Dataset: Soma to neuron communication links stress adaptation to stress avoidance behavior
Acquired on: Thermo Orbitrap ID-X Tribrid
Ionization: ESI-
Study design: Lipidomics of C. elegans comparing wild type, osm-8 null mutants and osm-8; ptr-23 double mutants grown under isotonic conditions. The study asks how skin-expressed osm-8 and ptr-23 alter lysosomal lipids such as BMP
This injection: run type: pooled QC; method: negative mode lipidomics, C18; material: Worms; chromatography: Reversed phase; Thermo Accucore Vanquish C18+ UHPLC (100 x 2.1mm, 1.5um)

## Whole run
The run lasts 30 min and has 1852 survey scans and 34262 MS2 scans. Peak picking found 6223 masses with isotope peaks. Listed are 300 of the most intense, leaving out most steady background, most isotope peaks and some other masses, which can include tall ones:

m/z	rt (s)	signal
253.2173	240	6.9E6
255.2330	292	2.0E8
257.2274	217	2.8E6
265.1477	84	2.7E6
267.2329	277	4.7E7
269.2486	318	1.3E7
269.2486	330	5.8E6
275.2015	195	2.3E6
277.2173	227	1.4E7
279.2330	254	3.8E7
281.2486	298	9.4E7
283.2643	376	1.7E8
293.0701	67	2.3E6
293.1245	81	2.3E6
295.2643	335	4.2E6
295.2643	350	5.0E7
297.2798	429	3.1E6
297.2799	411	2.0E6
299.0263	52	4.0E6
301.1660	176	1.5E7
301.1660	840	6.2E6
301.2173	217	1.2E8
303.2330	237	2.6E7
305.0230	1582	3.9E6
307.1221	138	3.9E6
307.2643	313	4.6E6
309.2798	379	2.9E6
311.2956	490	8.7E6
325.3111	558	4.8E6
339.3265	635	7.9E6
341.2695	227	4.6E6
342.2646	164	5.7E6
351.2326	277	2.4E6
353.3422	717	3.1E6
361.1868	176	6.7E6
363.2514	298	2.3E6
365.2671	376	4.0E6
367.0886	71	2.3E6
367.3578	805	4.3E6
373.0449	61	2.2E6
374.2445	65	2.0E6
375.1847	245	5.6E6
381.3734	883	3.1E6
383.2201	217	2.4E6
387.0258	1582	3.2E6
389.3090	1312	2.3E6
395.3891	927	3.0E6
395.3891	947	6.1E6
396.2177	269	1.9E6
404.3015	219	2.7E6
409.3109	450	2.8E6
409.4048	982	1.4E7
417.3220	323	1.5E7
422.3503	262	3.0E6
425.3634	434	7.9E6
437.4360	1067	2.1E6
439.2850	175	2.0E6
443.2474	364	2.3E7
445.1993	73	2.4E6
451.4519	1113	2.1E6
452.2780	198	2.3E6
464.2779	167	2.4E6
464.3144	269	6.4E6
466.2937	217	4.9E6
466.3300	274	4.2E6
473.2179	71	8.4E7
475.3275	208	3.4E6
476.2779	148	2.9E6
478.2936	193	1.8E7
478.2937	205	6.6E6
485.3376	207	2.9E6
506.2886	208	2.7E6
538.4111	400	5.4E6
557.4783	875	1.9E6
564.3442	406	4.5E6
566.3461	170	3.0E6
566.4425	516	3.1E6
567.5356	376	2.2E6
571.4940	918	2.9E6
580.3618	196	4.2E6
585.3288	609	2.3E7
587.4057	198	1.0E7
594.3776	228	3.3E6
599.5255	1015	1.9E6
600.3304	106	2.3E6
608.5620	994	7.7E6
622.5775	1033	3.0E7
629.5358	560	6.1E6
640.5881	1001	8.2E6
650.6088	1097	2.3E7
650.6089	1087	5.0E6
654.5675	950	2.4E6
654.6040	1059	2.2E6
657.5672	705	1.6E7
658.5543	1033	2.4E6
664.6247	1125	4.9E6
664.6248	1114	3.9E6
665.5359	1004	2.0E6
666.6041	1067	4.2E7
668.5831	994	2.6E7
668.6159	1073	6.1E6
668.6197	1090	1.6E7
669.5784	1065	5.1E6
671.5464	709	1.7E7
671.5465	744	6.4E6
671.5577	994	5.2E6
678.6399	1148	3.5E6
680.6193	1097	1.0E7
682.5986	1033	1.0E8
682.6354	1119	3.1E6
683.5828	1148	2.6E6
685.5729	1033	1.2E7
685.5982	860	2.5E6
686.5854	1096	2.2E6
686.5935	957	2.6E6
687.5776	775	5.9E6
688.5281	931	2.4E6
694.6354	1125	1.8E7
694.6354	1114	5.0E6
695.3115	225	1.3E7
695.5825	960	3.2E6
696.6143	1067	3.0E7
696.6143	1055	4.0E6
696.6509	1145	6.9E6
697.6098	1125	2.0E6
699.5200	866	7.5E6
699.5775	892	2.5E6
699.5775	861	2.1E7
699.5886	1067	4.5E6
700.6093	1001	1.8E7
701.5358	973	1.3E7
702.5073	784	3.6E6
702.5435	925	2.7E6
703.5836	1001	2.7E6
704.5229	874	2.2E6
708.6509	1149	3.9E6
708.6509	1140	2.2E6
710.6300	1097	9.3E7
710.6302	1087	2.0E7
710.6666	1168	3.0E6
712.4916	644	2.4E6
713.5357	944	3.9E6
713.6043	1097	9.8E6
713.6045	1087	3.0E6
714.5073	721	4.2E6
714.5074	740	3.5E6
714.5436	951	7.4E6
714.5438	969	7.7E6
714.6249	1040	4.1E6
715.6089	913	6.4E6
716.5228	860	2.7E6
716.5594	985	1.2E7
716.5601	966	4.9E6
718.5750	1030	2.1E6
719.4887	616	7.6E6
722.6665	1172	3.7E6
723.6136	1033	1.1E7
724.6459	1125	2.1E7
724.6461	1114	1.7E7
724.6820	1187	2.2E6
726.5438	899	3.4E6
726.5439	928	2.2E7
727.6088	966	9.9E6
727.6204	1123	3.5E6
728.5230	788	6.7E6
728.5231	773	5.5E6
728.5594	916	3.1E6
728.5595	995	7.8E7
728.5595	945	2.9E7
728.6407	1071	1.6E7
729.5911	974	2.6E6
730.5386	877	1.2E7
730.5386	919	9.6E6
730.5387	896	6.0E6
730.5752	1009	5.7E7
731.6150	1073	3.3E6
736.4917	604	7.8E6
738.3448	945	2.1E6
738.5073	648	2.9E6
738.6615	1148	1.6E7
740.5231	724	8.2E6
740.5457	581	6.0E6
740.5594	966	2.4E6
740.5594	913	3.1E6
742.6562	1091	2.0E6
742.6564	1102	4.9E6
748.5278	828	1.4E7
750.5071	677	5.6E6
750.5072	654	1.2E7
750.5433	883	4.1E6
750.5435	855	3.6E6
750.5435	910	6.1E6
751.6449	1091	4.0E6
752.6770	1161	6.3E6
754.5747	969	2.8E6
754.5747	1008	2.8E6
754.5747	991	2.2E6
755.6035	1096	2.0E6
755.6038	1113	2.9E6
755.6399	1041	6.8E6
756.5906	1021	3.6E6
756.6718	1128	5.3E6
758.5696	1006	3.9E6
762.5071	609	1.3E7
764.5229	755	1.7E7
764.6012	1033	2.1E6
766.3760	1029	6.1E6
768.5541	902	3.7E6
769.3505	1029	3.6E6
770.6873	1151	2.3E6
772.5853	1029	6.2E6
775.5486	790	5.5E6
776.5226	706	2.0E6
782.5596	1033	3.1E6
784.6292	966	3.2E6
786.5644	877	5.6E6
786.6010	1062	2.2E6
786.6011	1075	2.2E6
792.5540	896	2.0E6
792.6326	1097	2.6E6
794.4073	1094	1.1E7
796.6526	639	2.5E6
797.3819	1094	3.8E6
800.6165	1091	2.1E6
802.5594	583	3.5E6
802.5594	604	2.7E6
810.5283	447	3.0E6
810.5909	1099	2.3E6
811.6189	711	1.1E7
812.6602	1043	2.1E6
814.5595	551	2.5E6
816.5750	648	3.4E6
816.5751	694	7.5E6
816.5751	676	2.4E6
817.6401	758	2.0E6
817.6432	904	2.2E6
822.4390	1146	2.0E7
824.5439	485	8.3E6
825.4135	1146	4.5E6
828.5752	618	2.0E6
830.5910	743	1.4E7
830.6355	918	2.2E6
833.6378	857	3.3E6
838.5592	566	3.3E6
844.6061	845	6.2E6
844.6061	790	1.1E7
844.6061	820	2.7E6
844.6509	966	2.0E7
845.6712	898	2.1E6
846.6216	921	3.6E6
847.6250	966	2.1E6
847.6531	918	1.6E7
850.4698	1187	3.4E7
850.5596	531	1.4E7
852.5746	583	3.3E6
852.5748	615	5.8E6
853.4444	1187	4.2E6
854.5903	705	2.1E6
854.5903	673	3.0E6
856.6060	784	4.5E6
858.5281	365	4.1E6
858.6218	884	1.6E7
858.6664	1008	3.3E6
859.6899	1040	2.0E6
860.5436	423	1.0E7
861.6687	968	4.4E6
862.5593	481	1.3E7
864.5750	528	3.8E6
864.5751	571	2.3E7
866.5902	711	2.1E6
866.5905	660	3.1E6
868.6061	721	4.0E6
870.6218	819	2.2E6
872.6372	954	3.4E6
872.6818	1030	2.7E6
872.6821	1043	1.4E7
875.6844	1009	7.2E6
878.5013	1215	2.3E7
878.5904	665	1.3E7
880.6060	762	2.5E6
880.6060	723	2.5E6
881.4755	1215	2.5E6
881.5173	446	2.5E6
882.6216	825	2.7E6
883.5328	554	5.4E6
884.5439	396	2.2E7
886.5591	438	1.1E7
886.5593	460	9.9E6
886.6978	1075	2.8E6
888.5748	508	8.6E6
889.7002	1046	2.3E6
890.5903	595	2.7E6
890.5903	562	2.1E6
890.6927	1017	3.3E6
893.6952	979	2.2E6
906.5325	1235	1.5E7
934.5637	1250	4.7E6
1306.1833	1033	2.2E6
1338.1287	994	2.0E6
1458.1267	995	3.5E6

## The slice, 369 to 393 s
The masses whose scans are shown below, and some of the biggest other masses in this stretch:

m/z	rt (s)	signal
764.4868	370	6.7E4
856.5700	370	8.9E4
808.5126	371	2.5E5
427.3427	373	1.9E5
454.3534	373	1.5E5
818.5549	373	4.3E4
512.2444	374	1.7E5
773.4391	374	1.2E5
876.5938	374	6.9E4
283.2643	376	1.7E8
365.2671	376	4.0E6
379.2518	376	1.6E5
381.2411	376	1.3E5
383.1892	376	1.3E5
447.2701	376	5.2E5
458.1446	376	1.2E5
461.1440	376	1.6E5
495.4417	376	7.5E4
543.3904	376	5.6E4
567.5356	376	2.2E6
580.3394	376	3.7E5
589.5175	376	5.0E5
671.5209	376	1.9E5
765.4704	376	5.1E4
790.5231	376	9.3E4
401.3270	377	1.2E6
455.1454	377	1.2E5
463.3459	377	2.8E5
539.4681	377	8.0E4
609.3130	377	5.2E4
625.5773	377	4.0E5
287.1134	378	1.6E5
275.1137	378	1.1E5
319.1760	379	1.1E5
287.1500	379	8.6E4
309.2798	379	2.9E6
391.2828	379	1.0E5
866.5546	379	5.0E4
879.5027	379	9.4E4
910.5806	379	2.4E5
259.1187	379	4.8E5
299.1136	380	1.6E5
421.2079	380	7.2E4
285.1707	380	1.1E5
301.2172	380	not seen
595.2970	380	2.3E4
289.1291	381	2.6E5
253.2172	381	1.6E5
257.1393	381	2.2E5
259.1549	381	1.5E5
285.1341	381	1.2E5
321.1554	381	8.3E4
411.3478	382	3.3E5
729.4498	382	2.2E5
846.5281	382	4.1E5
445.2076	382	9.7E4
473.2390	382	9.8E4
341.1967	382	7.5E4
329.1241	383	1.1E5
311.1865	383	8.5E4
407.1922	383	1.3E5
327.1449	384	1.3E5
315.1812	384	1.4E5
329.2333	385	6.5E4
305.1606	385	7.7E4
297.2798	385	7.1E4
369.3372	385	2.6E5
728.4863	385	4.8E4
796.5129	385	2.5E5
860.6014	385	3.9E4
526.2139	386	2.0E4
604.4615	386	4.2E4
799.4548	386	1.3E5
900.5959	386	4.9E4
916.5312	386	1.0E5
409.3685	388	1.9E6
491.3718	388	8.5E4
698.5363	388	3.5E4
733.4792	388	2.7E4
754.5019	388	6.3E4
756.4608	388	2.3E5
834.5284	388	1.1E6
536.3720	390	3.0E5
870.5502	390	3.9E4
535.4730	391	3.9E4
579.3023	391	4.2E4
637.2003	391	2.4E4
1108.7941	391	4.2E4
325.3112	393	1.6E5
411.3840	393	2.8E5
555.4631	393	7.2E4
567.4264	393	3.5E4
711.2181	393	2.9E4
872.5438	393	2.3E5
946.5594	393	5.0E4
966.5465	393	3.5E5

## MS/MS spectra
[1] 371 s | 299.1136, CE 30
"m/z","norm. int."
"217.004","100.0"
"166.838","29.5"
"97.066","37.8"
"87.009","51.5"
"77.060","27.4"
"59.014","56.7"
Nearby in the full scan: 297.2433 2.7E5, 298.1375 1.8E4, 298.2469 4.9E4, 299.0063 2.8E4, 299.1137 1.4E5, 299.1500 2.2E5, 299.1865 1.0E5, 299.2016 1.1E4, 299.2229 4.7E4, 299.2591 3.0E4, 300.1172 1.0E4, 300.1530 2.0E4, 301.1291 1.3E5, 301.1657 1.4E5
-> Tentative composition C14H19O7-. A better scan would help confirm this. The spectrum may be mixed.
Annotated peaks: 59.014 = C2H3O2-; 77.060 = C3H9O2-; 87.009 = C3H3O3-; 97.066 = C6H9O-

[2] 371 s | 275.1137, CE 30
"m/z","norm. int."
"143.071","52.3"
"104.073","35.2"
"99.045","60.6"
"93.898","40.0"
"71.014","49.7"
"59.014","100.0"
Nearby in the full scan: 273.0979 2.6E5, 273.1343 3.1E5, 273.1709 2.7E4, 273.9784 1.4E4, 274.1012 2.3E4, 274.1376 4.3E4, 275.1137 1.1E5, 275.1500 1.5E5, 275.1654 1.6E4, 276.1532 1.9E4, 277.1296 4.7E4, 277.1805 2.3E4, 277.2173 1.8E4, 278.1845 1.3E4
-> Tentative composition C12H19O7-. A better scan would help confirm this. The spectrum may be mixed.
Annotated peaks: 59.014 = C2H3O2-; 71.014 = C3H3O2-; 99.045 = C5H7O2-; 143.071 = C7H11O3-

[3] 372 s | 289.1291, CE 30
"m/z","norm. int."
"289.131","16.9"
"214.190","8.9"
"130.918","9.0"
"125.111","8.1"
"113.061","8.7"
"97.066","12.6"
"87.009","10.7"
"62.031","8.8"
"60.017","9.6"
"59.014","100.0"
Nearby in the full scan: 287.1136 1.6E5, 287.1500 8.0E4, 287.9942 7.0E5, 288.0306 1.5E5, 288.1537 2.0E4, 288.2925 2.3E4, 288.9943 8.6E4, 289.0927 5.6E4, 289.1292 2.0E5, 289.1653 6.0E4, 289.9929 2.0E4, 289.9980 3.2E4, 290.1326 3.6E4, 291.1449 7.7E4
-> Tentative composition C13H21O7-. The spectrum may be mixed.
Annotated peaks: 59.014 = C2H3O2-; 87.009 = C3H3O3-; 97.066 = C6H9O-; 113.061 = C6H9O2-; 289.131 = precursor

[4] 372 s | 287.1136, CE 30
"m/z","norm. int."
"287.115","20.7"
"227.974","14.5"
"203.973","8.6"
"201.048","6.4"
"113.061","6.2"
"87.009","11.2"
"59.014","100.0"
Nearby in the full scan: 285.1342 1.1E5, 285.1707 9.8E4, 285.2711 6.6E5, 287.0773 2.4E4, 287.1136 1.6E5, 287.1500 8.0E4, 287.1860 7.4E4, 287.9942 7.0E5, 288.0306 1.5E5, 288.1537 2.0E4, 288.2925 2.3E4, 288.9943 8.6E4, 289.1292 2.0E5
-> Tentative composition C13H19O7-. The spectrum may be mixed.
Annotated peaks: 59.014 = C2H3O2-; 87.009 = C3H3O3-; 113.061 = C6H9O2-; 287.115 = precursor

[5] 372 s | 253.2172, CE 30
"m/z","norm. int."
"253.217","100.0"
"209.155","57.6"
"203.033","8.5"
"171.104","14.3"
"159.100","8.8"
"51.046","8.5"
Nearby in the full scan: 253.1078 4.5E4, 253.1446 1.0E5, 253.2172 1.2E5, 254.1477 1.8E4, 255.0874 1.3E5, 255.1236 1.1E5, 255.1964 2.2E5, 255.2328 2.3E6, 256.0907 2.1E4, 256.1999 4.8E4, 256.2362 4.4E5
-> Ion C16H29O2-, likely [M-H]- of C16H30O2; structure open. The spectrum may be mixed.
Annotated peaks: 209.155 = C13H21O2-; 253.217 = precursor

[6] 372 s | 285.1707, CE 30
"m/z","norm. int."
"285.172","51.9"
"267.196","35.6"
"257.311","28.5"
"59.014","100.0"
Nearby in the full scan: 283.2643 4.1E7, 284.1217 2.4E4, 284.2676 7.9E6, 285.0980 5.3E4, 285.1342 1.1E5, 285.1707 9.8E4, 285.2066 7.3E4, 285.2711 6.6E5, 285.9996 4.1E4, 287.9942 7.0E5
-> Tentative composition C15H25O5-. The spectrum may be mixed.
Annotated peaks: 59.014 = C2H3O2-; 285.172 = precursor

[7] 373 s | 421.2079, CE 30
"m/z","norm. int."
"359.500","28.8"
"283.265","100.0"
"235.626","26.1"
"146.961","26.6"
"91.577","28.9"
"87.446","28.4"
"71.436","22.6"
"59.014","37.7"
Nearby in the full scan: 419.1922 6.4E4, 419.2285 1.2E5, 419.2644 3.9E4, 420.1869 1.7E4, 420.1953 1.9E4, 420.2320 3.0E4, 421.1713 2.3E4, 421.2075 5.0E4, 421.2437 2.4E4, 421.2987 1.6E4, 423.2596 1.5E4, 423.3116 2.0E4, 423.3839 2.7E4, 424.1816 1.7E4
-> Tentative composition C19H33O10-. Another ion of the same compound would help confirm this. Some main peaks are unassigned, so the spectrum may be mixed. The spectrum may be mixed.

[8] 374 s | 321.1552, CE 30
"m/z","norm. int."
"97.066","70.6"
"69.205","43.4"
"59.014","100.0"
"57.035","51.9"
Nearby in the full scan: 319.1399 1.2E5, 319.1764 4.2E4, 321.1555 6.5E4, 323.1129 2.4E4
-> Tentative composition C14H25O8-.
Annotated peaks: 57.035 = C3H5O-; 59.014 = C2H3O2-; 97.066 = C6H9O-

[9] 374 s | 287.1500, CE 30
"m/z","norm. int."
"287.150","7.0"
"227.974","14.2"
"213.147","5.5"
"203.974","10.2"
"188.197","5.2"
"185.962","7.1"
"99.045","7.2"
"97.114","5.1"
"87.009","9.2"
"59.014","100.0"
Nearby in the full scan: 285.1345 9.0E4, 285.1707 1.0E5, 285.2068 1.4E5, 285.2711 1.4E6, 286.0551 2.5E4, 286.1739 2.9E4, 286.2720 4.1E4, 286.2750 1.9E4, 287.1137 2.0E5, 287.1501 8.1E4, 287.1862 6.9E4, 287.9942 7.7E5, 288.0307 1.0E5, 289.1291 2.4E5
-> Tentative composition C14H23O6-. The spectrum may be mixed.
Annotated peaks: 59.014 = C2H3O2-; 87.009 = C3H3O3-; 99.045 = C5H7O2-; 287.150 = precursor

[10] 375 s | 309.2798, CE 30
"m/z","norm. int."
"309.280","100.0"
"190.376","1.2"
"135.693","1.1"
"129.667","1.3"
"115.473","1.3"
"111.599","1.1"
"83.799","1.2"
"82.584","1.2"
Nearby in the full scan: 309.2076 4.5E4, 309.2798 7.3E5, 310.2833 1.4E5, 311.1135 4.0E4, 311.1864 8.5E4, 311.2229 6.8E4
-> Tentative composition C20H37O2-. A better scan would help confirm this.

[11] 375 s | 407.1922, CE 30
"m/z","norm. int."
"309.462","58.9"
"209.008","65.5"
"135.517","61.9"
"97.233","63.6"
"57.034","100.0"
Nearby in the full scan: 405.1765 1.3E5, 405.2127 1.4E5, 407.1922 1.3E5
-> Tentative composition C18H31O10-. A better scan would help confirm this. Some main peaks are unassigned, so the spectrum may be mixed.

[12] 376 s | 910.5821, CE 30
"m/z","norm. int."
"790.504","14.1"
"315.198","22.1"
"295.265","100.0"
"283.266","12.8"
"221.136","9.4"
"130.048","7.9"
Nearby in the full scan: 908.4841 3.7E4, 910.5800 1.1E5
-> Ion C49H85NO12P-, likely [M+HCOO]- of C48H84NO10P; structure open. Class: Glycerophospholipids.
Candidates for C48H84NO10P [M+HCOO]-, with the chance of each: CCCCCCCCC=CCCCCCCCCCC(=O)OCC(COP(=O)([O-])OCC[N+](C)(C)C)OC(=O)CCCC=CCC1C=CC(=O)C1C=CC(O)CCCCC: 0.18; CCCCCCCCC=CCCCCCCCCCC(=O)OC(COC(=O)CCCC=CCC1C=CC(=O)C1C=CC(O)CCCCC)COP(=O)([O-])OCC[N+](C)(C)C: 0.11; not listed: 0.71
Annotated peaks: 295.265 = C19H35O2-; 790.504 = C44H73NO9P-

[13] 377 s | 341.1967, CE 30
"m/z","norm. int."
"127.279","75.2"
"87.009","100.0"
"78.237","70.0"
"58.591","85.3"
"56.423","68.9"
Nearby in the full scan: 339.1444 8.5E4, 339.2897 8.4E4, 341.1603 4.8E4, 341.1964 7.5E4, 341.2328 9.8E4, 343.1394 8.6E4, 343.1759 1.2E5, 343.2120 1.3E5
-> Composition C18H29O6-; not identified further. A better scan would help confirm this. The spectrum may be mixed.

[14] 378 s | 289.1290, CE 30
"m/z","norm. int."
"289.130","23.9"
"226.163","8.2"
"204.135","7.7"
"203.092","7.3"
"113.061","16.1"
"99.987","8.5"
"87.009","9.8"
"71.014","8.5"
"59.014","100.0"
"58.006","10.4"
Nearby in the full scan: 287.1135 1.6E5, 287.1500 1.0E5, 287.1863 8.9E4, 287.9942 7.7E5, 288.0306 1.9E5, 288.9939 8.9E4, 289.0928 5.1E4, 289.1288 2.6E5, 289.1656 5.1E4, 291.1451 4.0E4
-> Tentative composition C13H21O7-.
Annotated peaks: 59.014 = C2H3O2-; 71.014 = C3H3O2-; 87.009 = C3H3O3-; 113.061 = C6H9O2-; 203.092 = C9H15O5-; 289.130 = precursor

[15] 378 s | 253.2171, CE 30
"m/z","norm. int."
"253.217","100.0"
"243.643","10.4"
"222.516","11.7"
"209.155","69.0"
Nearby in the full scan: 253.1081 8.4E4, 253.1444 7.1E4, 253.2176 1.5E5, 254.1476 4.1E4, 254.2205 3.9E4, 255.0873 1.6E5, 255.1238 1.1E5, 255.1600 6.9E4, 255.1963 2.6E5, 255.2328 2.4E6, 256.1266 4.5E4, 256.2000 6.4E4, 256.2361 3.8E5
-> Ion C16H29O2-, likely [M-H]- of C16H30O2; structure open. A better scan would help confirm this. The spectrum may be mixed.
Annotated peaks: 209.155 = C13H21O2-; 253.217 = precursor

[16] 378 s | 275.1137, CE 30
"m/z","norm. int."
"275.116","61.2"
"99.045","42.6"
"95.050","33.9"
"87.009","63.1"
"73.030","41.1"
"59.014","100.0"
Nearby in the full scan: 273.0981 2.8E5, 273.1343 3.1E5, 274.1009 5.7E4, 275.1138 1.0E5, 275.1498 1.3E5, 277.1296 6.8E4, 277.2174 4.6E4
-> Tentative composition C12H19O7-. The spectrum may be mixed.
Annotated peaks: 59.014 = C2H3O2-; 73.030 = C3H5O2-; 87.009 = C3H3O3-; 95.050 = C6H7O-; 99.045 = C5H7O2-; 275.116 = precursor

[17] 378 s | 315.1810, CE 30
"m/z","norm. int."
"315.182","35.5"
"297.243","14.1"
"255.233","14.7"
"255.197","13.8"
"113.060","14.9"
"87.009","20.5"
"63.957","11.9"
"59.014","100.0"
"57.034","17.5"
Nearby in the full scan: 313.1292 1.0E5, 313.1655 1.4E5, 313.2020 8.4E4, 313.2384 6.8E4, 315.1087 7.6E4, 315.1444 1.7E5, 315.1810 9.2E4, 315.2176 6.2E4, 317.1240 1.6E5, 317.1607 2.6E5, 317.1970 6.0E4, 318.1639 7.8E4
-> Composition C16H27O6-; not identified further.
Annotated peaks: 57.034 = C3H5O-; 59.014 = C2H3O2-; 87.009 = C3H3O3-; 113.060 = C6H9O2-; 315.182 = precursor

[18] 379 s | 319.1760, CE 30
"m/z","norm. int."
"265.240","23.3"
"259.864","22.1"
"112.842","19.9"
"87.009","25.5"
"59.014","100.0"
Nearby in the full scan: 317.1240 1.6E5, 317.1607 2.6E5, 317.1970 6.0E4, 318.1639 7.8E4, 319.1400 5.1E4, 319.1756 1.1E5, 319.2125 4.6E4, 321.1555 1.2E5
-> Composition C15H27O7-; not identified further.
Annotated peaks: 59.014 = C2H3O2-; 87.009 = C3H3O3-

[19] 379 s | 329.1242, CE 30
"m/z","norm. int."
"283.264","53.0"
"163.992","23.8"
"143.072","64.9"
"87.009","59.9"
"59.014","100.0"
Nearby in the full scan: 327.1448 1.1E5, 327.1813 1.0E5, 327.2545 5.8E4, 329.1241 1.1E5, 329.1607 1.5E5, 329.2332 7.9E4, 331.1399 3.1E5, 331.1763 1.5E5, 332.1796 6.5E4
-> Tentative composition C15H21O8-. The spectrum may be mixed.
Annotated peaks: 59.014 = C2H3O2-; 87.009 = C3H3O3-; 143.072 = C7H11O3-

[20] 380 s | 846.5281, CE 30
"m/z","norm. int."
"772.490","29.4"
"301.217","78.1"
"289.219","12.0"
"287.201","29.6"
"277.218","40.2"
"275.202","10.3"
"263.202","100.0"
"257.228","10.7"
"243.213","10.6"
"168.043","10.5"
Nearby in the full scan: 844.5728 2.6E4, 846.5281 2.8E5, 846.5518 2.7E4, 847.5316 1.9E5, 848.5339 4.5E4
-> Fragments are those of a phosphatidylcholine. Mass fits PC 37:8, C45H74NO8P, as [M+CH3COO]-. Sum composition; the individual chains are not resolved.
Annotated peaks: 168.043 = C4H11NO4P-; 263.202 = C17H27O2-; 275.202 = C18H27O2-; 277.218 = C18H29O2-; 287.201 = C19H27O2-; 301.217 = C20H29O2-; 772.490 = C44H71NO8P-

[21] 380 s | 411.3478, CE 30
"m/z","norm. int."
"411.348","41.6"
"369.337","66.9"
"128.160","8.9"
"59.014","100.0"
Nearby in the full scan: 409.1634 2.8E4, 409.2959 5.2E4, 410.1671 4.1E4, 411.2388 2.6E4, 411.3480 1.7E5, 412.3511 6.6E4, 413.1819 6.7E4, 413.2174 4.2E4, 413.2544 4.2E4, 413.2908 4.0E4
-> Composition C25H47O4-; not identified further.
Candidates for C25H48O4 [M-H]-, with the chance of each: 2-acetyloxy-21-methyldocosanoic acid, CC(=O)OC(CCCCCCCCCCCCCCCCCCC(C)C)C(=O)O: 0.18; 2-acetyloxytricosanoic acid, CCCCCCCCCCCCCCCCCCCCCC(OC(C)=O)C(=O)O: 0.09; not listed: 0.73
Annotated peaks: 59.014 = C2H3O2-; 369.337 = C23H45O3-; 411.348 = precursor

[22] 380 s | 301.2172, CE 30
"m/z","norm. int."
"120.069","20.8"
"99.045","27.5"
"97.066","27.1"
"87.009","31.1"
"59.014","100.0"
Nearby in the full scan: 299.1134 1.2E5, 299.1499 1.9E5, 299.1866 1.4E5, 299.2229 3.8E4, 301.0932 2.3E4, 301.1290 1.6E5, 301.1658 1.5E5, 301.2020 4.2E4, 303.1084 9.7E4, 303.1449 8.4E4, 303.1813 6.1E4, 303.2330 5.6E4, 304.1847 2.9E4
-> Composition C20H29O2-; not identified further. Possibly formed in the source.
Annotated peaks: 59.014 = C2H3O2-; 97.066 = C6H9O-; 99.045 = C5H7O2-

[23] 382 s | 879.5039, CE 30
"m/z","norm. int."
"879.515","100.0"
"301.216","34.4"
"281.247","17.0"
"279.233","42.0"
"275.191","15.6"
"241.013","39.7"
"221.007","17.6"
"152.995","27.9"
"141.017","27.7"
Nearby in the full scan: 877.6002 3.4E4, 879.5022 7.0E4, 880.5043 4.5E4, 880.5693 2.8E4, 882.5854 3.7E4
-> Lipid: PI 18:2_20:5 (C47H77O13P, [M-H]-).
Annotated peaks: 152.995 = C3H6O5P-; 221.007 = C3H10O9P-; 279.233 = C18H31O2-

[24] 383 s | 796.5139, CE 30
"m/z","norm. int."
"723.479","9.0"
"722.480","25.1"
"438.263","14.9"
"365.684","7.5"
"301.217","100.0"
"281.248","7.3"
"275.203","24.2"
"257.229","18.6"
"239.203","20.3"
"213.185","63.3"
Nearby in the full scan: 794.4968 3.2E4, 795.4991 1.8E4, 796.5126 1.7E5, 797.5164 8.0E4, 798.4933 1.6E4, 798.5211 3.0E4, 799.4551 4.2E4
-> phosphatidylcholine; PC 13:0_20:5; C41H72NO8P; [M+CH3COO]-.
Annotated peaks: 213.185 = C13H25O2-; 239.203 = C15H27O2-; 281.248 = C18H33O2-; 301.217 = C20H29O2-; 438.263 = C20H41NO7P-

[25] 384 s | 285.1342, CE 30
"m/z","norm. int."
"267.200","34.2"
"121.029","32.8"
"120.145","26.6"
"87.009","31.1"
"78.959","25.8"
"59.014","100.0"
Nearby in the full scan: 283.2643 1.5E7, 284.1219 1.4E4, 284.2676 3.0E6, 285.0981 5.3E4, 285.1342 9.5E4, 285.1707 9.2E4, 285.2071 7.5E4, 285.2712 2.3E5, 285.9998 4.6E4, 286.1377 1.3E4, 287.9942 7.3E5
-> Tentative composition C14H21O6-. The spectrum may be mixed.
Annotated peaks: 59.014 = C2H3O2-; 87.009 = C3H3O3-; 121.029 = C7H5O2-

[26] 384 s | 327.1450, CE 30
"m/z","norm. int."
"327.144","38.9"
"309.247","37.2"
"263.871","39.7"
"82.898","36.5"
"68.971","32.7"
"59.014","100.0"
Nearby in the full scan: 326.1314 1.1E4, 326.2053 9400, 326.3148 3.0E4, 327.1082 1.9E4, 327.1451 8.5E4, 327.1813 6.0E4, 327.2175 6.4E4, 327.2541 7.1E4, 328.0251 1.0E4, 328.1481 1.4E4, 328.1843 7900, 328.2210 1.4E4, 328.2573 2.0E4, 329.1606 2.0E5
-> Composition C16H23O7-; not identified further. A better scan would help confirm this. The spectrum may be mixed.

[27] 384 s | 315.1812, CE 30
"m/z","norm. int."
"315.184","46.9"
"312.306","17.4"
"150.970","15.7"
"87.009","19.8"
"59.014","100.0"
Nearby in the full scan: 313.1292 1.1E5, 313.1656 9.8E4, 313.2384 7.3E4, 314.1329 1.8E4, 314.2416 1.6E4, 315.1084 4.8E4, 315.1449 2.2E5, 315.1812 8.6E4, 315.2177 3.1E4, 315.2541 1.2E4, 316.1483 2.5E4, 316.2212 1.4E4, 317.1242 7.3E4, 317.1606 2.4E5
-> Tentative composition C16H27O6-. The spectrum may be mixed.
Annotated peaks: 59.014 = C2H3O2-; 87.009 = C3H3O3-; 315.184 = precursor

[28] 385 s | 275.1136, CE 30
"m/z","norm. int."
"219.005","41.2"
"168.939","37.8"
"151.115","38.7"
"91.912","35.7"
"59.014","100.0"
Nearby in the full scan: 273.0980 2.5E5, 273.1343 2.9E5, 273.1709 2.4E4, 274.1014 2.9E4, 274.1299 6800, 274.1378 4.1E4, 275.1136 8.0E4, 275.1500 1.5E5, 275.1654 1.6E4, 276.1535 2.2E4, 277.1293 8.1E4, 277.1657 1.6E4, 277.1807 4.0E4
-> Composition C12H19O7-; not identified further. A better scan would help confirm this. The spectrum may be mixed.

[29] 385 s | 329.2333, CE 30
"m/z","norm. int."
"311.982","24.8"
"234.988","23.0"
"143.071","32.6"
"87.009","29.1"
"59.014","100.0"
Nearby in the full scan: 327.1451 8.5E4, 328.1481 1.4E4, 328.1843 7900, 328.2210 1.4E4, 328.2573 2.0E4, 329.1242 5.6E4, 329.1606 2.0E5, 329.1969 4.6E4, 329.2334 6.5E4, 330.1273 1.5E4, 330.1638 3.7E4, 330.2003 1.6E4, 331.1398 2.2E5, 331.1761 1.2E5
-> Tentative composition C18H33O5-. The spectrum may be mixed.
Annotated peaks: 59.014 = C2H3O2-; 87.009 = C3H3O3-; 143.071 = C7H11O3-

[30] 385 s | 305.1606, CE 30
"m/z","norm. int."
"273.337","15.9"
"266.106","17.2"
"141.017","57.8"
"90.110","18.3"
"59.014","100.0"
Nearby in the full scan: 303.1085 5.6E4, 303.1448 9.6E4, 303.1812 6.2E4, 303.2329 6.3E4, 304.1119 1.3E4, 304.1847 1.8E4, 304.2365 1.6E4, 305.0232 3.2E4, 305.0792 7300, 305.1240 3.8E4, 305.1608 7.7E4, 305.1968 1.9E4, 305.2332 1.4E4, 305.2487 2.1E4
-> Tentative composition C14H25O7-. A better scan would help confirm this. The spectrum may be mixed.

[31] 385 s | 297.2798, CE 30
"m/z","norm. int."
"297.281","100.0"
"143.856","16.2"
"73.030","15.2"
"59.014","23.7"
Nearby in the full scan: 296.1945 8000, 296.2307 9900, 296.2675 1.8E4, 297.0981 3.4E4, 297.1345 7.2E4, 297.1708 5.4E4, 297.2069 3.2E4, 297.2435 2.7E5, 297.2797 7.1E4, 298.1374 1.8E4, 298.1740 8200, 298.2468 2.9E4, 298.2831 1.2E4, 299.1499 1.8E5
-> Ion C19H37O2-, likely [M-H]- of C19H38O2; structure open. The spectrum may be mixed.
Annotated peaks: 59.014 = C2H3O2-; 73.030 = C3H5O2-; 297.281 = precursor

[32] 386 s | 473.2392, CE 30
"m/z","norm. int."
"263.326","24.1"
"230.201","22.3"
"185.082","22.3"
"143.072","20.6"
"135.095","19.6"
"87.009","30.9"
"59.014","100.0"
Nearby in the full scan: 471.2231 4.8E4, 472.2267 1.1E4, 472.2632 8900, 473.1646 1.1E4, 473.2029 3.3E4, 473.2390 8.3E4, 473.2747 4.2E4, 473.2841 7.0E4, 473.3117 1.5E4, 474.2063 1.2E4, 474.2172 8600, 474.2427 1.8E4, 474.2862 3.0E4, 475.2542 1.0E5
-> Tentative composition C23H37O10-. Another ion of the same compound would help confirm this. The spectrum may be mixed.
Annotated peaks: 59.014 = C2H3O2-; 87.009 = C3H3O3-; 143.072 = C7H11O3-; 185.082 = C9H13O4-

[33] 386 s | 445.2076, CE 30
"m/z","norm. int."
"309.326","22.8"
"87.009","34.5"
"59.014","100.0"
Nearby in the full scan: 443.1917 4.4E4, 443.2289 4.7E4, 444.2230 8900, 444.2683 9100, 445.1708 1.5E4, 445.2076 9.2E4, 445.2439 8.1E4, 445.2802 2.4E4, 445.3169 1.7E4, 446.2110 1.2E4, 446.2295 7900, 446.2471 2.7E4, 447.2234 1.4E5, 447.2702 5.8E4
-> Composition C21H33O10-; not identified further. A better scan would help confirm this. The spectrum may be mixed.
Annotated peaks: 59.014 = C2H3O2-; 87.009 = C3H3O3-

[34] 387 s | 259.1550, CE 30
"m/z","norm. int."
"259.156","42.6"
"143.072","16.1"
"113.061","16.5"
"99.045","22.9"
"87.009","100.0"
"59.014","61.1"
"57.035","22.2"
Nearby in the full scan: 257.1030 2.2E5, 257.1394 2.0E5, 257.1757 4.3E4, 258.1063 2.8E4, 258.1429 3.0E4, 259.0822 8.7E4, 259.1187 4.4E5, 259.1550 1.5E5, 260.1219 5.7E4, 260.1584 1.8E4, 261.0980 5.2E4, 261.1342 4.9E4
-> Composition C13H23O5-; not identified further.
Annotated peaks: 57.035 = C3H5O-; 59.014 = C2H3O2-; 87.009 = C3H3O3-; 99.045 = C5H7O2-; 113.061 = C6H9O2-; 143.072 = C7H11O3-; 259.156 = precursor

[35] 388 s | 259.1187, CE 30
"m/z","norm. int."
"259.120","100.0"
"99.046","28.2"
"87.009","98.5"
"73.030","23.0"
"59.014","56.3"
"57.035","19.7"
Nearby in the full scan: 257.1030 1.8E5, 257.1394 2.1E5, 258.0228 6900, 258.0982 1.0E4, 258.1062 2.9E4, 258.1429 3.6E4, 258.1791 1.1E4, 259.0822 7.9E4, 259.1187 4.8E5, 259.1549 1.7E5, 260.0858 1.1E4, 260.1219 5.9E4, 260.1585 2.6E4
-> Composition C12H19O6-; not identified further.
Annotated peaks: 57.035 = C3H5O-; 59.014 = C2H3O2-; 73.030 = C3H5O2-; 87.009 = C3H3O3-; 99.046 = C5H7O2-; 259.120 = precursor

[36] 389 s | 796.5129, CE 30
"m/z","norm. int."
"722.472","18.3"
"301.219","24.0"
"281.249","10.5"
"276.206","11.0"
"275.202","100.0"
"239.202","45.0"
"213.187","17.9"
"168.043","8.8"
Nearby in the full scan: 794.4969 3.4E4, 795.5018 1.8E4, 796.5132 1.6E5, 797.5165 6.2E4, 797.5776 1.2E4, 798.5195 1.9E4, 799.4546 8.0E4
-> Tentative composition C43H75NO10P-.
Annotated peaks: 168.043 = C4H11NO4P-; 239.202 = C15H27O2-; 275.202 = C18H27O2-; 281.249 = C18H33O2-

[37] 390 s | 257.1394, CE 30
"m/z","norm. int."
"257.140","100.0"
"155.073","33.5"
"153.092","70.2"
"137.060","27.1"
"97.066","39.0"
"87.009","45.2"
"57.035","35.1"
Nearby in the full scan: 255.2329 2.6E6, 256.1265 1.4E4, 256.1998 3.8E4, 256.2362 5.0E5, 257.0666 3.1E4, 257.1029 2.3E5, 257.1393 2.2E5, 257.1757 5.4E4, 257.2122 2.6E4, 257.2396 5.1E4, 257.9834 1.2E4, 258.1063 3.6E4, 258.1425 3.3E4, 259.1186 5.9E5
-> Composition C13H21O5-; not identified further.
Annotated peaks: 57.035 = C3H5O-; 87.009 = C3H3O3-; 97.066 = C6H9O-; 137.060 = C8H9O2-; 153.092 = C9H13O2-; 257.140 = precursor

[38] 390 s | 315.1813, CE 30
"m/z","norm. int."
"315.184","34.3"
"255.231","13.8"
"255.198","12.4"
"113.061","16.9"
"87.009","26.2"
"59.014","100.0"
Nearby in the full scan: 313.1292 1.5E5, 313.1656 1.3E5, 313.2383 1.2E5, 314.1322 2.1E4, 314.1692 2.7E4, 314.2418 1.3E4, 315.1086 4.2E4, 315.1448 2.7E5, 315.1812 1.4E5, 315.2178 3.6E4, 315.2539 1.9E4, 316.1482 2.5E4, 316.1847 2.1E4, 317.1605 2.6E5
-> Composition C16H27O6-; not identified further.
Annotated peaks: 59.014 = C2H3O2-; 87.009 = C3H3O3-; 113.061 = C6H9O2-; 315.184 = precursor

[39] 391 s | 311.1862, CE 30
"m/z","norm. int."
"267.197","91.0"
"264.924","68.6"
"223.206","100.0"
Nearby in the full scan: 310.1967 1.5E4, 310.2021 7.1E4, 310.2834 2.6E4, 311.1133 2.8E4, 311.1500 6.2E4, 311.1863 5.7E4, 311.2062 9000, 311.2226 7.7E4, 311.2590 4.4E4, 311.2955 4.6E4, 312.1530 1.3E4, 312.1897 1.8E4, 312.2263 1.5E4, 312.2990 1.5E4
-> Composition C17H27O5-; not identified further.
Annotated peaks: 223.206 = C15H27O-; 267.197 = C16H27O3-

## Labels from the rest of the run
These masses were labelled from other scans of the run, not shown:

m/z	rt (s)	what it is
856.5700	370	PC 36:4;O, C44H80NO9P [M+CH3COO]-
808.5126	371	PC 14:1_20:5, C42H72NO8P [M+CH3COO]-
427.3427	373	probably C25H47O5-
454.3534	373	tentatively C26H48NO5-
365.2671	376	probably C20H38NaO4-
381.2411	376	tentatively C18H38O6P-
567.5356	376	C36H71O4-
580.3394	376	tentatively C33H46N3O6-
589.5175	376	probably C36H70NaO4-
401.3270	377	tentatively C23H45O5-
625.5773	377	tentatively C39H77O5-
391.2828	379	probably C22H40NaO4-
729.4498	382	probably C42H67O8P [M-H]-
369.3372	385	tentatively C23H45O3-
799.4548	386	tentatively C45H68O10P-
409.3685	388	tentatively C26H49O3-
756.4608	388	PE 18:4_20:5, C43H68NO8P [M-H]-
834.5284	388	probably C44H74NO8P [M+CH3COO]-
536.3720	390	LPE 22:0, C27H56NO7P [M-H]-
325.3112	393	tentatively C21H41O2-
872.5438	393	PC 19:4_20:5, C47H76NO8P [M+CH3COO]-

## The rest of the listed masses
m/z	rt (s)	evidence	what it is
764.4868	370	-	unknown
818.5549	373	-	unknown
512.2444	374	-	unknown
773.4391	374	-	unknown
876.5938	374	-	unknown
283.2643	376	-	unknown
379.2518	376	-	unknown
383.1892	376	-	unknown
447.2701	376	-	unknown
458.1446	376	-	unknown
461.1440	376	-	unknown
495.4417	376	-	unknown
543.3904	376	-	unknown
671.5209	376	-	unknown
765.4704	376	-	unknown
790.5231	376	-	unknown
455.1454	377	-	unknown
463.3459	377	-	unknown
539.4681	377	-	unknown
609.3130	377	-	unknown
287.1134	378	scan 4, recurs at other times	tentatively C13H19O7- (the spectrum may be mixed) (perhaps background, or a peak's tail)
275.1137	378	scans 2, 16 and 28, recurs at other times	tentatively C12H19O7- (the spectrum may be mixed) (perhaps background, or a peak's tail)
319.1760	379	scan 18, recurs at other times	C15H27O7- (perhaps background, or a peak's tail)
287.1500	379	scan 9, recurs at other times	tentatively C14H23O6- (the spectrum may be mixed) (perhaps background, or a peak's tail)
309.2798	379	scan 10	tentatively C20H37O2-
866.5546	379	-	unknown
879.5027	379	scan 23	PI 18:2_20:5, C47H77O13P [M-H]-
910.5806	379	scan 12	probably C48H84NO10P [M+HCOO]-
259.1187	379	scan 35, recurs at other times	C12H19O6- (perhaps background, or a peak's tail)
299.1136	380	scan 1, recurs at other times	tentatively C14H19O7- (the spectrum may be mixed) (perhaps background, or a peak's tail)
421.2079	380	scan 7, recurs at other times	tentatively C19H33O10- (the spectrum may be mixed) (perhaps background, or a peak's tail)
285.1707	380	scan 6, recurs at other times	tentatively C15H25O5- (the spectrum may be mixed) (perhaps background, or a peak's tail)
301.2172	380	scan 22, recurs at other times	C20H29O2- (not in the survey scan, so doubtful) (perhaps background, or a peak's tail)
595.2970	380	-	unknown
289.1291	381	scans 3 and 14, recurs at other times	tentatively C13H21O7- (the spectrum may be mixed) (perhaps background, or a peak's tail)
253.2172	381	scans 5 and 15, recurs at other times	probably C16H30O2 [M-H]- (the spectrum may be mixed) (perhaps background, or a peak's tail)
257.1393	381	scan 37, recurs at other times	C13H21O5- (perhaps background, or a peak's tail)
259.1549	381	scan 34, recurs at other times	C13H23O5- (perhaps background, or a peak's tail)
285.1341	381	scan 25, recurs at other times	tentatively C14H21O6- (the spectrum may be mixed) (perhaps background, or a peak's tail)
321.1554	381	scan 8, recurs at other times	tentatively C14H25O8- (perhaps background, or a peak's tail)
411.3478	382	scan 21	C25H47O4-
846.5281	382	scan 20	PC 37:8, C45H74NO8P [M+CH3COO]-
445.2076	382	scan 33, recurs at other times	probably C21H33O10- (the spectrum may be mixed) (perhaps background, or a peak's tail)
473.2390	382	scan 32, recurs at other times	tentatively C23H37O10- (the spectrum may be mixed) (perhaps background, or a peak's tail)
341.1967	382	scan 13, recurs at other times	probably C18H29O6- (the spectrum may be mixed) (perhaps background, or a peak's tail)
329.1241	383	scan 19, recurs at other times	tentatively C15H21O8- (the spectrum may be mixed) (perhaps background, or a peak's tail)
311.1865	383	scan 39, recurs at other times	C17H27O5- (perhaps background, or a peak's tail)
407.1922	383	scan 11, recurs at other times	tentatively C18H31O10- (the spectrum may be mixed) (perhaps background, or a peak's tail)
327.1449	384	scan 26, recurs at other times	probably C16H23O7- (the spectrum may be mixed) (perhaps background, or a peak's tail)
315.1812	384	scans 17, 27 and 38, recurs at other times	C16H27O6- (perhaps background, or a peak's tail)
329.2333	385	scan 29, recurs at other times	tentatively C18H33O5- (the spectrum may be mixed) (perhaps background, or a peak's tail)
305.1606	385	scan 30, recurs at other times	tentatively C14H25O7- (the spectrum may be mixed) (perhaps background, or a peak's tail)
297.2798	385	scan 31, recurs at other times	probably C19H38O2 [M-H]- (the spectrum may be mixed) (perhaps background, or a peak's tail)
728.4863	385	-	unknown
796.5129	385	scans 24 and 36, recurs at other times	PC 13:0_20:5, C41H72NO8P [M+CH3COO]- (perhaps background, or a peak's tail)
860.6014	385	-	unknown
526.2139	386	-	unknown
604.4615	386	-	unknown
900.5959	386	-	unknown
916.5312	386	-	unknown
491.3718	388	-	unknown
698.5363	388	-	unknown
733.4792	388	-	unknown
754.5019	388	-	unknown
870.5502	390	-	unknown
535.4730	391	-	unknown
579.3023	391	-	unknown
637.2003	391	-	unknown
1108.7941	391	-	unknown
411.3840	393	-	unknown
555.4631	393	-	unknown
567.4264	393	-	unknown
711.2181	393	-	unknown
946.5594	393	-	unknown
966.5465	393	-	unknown